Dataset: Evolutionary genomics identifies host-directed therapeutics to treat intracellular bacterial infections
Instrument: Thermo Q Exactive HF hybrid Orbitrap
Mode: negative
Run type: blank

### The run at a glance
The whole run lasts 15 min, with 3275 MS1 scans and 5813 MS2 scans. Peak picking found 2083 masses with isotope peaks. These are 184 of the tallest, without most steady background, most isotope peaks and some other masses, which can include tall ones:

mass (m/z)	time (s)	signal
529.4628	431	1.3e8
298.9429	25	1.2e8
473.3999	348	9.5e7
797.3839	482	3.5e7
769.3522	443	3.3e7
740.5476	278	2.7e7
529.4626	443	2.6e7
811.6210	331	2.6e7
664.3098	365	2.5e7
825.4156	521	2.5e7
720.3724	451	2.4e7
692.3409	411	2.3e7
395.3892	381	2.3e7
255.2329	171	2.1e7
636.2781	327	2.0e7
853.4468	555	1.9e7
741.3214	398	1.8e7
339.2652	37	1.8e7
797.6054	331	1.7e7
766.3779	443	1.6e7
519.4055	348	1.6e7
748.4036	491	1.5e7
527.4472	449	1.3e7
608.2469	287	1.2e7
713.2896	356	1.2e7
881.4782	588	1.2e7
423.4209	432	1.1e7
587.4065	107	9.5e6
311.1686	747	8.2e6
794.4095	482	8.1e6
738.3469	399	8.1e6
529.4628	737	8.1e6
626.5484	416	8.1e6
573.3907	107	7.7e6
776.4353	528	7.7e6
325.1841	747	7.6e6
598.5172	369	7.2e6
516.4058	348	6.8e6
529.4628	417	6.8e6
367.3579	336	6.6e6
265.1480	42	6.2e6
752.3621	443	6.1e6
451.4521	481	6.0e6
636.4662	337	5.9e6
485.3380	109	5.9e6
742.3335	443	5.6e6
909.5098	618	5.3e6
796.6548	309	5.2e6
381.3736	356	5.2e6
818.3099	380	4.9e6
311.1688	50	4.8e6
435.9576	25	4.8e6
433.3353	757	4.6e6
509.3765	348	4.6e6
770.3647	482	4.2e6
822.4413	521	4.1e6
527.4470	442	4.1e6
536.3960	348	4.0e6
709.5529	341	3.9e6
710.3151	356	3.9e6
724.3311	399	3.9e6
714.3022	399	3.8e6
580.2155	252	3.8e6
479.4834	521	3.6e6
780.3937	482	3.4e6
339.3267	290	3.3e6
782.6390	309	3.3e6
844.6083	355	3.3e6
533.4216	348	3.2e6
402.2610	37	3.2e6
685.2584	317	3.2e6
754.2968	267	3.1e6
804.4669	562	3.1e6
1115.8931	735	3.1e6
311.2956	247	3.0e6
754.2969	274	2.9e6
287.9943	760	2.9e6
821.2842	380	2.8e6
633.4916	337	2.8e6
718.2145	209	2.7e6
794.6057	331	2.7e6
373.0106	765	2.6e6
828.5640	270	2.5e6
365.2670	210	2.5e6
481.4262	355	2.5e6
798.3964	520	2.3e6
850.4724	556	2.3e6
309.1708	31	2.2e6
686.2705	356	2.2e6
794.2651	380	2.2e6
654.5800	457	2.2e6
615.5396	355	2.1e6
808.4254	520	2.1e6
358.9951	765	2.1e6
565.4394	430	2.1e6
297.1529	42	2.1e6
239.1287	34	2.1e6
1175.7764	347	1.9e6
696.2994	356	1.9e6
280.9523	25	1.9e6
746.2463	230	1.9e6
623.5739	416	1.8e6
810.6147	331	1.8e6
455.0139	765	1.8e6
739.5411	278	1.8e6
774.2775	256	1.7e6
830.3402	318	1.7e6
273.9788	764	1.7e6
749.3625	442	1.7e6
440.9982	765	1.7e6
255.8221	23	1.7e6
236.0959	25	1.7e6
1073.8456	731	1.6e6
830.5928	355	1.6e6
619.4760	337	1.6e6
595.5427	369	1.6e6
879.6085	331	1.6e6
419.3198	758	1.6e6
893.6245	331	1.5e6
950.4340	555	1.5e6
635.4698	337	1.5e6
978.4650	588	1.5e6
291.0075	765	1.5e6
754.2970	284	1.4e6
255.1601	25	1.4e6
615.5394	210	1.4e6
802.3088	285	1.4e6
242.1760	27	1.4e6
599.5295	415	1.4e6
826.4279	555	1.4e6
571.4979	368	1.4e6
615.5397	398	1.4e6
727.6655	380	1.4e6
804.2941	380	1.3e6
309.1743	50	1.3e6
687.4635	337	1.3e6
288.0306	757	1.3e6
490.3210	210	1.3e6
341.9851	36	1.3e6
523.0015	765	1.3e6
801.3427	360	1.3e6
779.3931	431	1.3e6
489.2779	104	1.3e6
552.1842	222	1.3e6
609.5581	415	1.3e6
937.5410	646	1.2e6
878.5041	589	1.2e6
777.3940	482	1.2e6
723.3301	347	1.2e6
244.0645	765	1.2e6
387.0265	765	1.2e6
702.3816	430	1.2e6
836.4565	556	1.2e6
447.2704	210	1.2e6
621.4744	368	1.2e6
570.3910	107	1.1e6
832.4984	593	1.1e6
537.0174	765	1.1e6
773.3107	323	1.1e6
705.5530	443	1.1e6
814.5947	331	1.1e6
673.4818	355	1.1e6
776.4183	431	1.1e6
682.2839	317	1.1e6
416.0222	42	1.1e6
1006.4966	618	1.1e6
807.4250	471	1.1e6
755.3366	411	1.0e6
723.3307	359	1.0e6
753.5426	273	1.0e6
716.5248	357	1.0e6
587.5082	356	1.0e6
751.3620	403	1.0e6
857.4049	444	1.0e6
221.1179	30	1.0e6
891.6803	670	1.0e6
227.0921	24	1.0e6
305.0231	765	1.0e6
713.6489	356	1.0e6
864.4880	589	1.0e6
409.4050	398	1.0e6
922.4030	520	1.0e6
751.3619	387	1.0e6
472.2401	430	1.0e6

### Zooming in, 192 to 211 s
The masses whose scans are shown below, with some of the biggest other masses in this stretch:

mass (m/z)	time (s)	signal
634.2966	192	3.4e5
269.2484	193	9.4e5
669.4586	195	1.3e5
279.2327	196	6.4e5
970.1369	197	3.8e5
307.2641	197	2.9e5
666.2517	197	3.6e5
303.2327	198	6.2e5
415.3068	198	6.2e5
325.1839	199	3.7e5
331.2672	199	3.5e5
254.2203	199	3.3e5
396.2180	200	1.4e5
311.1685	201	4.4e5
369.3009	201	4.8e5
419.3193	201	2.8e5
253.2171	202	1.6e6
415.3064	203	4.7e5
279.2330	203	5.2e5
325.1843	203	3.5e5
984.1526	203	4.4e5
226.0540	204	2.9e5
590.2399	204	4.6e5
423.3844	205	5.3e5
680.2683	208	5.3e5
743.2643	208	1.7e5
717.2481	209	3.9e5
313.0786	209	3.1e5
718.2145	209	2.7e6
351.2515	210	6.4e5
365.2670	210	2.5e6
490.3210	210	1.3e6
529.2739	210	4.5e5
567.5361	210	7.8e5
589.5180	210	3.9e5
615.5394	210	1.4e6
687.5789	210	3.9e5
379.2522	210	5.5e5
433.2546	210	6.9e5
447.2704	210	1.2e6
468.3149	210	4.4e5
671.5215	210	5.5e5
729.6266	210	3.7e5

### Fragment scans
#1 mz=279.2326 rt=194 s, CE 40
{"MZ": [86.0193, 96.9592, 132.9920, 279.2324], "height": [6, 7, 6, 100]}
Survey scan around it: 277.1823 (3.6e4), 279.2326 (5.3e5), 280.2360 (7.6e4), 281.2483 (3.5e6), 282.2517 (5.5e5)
Ion formula probably C18H31O2-. A better scan would help confirm this.

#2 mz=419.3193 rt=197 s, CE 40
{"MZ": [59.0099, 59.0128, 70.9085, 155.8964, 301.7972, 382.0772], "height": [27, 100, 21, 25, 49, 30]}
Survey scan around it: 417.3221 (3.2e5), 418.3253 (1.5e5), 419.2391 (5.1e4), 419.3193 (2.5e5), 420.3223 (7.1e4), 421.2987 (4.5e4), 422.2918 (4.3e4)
Ion formula probably C23H45O6-. The selected precursor is its M+2 isotope peak.

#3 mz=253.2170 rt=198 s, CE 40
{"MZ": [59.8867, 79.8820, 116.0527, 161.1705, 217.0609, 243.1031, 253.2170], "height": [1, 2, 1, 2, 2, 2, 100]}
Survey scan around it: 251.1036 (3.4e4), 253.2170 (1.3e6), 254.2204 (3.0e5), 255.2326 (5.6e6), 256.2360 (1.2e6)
Ion formula probably C16H29O2-.

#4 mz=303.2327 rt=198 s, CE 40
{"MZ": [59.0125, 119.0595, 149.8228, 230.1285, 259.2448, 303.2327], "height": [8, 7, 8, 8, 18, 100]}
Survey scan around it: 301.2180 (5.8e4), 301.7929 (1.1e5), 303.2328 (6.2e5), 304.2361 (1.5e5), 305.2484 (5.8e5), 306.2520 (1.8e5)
Ion formula probably C20H31O2-.

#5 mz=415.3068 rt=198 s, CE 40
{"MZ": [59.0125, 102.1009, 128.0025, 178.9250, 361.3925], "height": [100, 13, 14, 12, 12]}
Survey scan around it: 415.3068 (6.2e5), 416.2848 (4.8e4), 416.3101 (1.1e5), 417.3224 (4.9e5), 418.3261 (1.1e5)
Ion formula probably C23H43O6-.

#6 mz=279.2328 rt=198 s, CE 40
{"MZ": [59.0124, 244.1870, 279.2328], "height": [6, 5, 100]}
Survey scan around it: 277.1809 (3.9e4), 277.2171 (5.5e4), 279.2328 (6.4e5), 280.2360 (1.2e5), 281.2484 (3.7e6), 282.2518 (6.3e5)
Ion formula probably C18H31O2-. A better scan would help confirm this.

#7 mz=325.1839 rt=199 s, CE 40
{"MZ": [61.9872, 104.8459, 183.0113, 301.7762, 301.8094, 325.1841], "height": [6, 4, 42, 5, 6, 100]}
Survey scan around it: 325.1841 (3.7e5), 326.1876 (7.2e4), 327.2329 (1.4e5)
Composition C18H29O3S-; not identified further. Confidence 0.92. Class: Benzene and substituted derivatives. A better scan would help confirm this.
Annotated peaks: 183.0113 C8H7O3S- (C10H22 lost); 325.1841 C18H29O3S- (precursor)

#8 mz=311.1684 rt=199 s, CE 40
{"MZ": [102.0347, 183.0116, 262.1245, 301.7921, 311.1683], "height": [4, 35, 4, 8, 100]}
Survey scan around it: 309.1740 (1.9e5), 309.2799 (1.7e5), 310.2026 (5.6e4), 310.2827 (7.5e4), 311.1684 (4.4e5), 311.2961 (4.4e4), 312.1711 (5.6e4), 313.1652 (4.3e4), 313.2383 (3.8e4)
Likely formula C17H28O3S ([M-H]-, ion C17H27O3S-). Confidence 0.72.
Structure candidates for C17H28O3S [M-H]-, most likely first: C11-LAS, CCCCCCC(CCCC)c1ccc(S(=O)(=O)O)cc1, p=0.28; 4-undecan-3-ylbenzenesulfonic acid, CCCCCCCCC(CC)c1ccc(S(=O)(=O)O)cc1, p=0.09; 4-undecylbenzenesulfonic acid, CCCCCCCCCCCc1ccc(S(=O)(=O)O)cc1, p=0.04; other, p=0.59
Annotated peaks: 183.0116 C8H7O3S- (C9H20 lost); 311.1683 C17H27O3S- (precursor)

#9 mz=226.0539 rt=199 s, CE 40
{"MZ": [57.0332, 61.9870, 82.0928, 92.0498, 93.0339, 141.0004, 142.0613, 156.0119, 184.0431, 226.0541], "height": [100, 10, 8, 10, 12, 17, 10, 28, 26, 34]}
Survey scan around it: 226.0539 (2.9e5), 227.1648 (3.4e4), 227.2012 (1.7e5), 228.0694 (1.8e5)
Ion formula probably C10H12NO3S-. A better scan would help confirm this.

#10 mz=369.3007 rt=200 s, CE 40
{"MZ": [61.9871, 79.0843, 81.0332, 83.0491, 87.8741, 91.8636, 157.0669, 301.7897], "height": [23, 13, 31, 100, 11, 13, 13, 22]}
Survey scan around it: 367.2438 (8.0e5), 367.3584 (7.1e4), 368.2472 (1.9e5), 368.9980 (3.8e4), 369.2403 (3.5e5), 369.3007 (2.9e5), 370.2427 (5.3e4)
Composition C22H41O4-; not identified further. The spectrum may be mixed.

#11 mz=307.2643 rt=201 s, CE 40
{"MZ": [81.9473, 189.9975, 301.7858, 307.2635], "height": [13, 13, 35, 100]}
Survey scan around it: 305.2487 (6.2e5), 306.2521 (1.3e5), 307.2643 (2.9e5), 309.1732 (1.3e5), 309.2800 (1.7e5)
Ion formula probably C20H35O2-.

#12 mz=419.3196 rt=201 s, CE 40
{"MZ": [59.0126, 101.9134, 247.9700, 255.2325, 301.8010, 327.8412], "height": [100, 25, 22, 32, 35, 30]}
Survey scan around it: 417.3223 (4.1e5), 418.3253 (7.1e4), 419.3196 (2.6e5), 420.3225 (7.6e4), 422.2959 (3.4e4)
Ion formula probably C23H45O6-. The selected precursor is its M+2 isotope peak.

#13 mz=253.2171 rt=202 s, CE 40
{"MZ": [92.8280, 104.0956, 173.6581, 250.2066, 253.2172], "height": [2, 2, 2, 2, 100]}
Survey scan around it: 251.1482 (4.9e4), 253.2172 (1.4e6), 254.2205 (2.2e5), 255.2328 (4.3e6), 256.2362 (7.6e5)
Ion formula probably C16H29O2-. A better scan would help confirm this.

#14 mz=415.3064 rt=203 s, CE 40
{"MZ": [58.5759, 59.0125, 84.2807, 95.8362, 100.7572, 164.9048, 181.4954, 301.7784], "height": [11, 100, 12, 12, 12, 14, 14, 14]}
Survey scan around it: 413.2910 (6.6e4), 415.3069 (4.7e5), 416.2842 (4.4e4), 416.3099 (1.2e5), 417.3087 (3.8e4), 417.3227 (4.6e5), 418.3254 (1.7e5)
Ion formula probably C23H43O6-.

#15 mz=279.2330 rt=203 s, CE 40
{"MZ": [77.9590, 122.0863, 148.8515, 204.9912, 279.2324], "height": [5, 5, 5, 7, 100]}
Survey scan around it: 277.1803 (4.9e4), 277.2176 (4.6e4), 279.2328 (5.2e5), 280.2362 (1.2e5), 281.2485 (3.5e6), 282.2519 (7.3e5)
Ion formula probably C18H31O2-.

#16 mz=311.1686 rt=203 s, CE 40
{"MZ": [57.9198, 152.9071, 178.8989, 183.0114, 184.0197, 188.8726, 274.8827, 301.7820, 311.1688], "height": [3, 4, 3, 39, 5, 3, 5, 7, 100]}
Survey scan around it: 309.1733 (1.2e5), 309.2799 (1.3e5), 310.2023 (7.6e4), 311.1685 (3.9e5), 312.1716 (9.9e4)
Likely formula C17H28O3S ([M-H]-, ion C17H27O3S-). Confidence 0.94. Class: Benzene and substituted derivatives.
Structure candidates for C17H28O3S [M-H]-, most likely first: 4-undecan-2-ylbenzenesulfonic acid, CCCCCCCCCC(C)c1ccc(S(=O)(=O)O)cc1, p=0.08; 4-undecan-3-ylbenzenesulfonic acid, CCCCCCCCC(CC)c1ccc(S(=O)(=O)O)cc1, p=0.06; other, p=0.86
Annotated peaks: 183.0114 C8H7O3S- (C9H20 lost); 184.0197 C8H8O3S-•; 311.1688 C17H27O3S- (precursor)

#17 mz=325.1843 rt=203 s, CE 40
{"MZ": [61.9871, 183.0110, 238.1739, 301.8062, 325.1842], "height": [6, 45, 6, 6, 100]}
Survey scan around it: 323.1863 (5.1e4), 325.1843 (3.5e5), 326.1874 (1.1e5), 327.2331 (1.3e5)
Composition C18H29O3S-; not identified further. A better scan would help confirm this.

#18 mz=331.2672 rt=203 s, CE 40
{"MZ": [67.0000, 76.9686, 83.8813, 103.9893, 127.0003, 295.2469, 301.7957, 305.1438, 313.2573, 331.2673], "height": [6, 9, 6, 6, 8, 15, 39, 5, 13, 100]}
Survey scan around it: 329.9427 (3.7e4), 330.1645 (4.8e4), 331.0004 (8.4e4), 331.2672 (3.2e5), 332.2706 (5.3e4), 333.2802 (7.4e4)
Neutral losses: H2O to 313.2573, 2 H2O to 295.2469. No formula scored well. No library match.

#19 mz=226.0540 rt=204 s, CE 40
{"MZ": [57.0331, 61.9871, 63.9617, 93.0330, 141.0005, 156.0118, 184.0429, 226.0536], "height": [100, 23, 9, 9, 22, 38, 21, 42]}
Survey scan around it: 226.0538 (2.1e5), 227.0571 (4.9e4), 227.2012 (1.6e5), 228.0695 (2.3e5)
Composition C10H12NO3S-; not identified further. A better scan would help confirm this.

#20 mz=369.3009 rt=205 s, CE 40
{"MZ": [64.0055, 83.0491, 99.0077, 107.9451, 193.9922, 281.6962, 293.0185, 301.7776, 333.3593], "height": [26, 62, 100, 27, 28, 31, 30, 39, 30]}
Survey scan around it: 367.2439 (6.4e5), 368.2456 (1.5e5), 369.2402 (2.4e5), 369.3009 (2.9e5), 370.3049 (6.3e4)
Ion formula probably C22H41O4-. Much of the strong signal is not assigned to this ion.

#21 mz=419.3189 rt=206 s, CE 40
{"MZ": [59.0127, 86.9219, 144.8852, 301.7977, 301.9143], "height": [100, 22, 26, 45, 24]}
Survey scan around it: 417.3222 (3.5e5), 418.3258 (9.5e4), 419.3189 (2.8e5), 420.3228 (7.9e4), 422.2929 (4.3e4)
Ion formula probably C23H45O6-. The selected precursor is its M+2 isotope peak.

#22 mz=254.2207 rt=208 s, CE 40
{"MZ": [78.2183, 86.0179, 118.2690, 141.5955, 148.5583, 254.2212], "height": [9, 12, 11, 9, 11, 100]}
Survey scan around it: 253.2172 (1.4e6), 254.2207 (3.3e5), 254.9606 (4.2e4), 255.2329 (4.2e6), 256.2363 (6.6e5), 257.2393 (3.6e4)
Ion formula probably C16H29O2-. The selected precursor is its M+1 isotope peak.

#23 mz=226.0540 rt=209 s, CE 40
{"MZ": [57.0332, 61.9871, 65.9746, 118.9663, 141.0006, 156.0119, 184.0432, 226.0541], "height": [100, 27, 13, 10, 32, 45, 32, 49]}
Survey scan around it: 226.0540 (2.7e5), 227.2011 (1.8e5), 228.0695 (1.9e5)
Composition C10H12NO3S-; not identified further. A better scan would help confirm this.

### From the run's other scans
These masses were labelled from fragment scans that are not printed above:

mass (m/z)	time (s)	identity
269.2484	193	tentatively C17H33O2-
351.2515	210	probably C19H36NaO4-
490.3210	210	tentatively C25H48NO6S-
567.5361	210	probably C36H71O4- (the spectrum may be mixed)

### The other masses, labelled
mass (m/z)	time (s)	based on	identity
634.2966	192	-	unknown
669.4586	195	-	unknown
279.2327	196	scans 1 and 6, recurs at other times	tentatively C18H31O2- (perhaps background, or a peak's tail)
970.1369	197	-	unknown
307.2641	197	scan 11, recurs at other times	tentatively C20H35O2- (perhaps background, or a peak's tail)
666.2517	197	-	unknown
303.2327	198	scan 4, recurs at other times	tentatively C20H31O2- (perhaps background, or a peak's tail)
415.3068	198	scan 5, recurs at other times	tentatively C23H43O6- (perhaps background, or a peak's tail)
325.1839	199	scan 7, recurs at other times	probably C18H29O3S- (perhaps background, or a peak's tail)
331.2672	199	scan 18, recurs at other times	unknown (perhaps background, or a peak's tail)
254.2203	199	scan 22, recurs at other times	perhaps an isotope peak of C16H29O2- (perhaps background, or a peak's tail)
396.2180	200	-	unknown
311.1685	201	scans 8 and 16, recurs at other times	probably C17H28O3S [M-H]- (perhaps background, or a peak's tail)
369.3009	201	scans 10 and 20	probably C22H41O4- (the spectrum may be mixed)
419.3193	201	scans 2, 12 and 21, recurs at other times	perhaps an isotope peak of C23H45O6- (perhaps background, or a peak's tail)
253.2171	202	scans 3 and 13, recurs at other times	tentatively C16H29O2- (perhaps background, or a peak's tail)
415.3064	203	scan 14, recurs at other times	tentatively C23H43O6- (perhaps background, or a peak's tail)
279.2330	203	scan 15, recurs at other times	tentatively C18H31O2- (perhaps background, or a peak's tail)
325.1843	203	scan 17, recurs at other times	probably C18H29O3S- (perhaps background, or a peak's tail)
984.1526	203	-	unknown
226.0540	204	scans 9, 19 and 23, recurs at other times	tentatively C10H12NO3S- (perhaps background, or a peak's tail)
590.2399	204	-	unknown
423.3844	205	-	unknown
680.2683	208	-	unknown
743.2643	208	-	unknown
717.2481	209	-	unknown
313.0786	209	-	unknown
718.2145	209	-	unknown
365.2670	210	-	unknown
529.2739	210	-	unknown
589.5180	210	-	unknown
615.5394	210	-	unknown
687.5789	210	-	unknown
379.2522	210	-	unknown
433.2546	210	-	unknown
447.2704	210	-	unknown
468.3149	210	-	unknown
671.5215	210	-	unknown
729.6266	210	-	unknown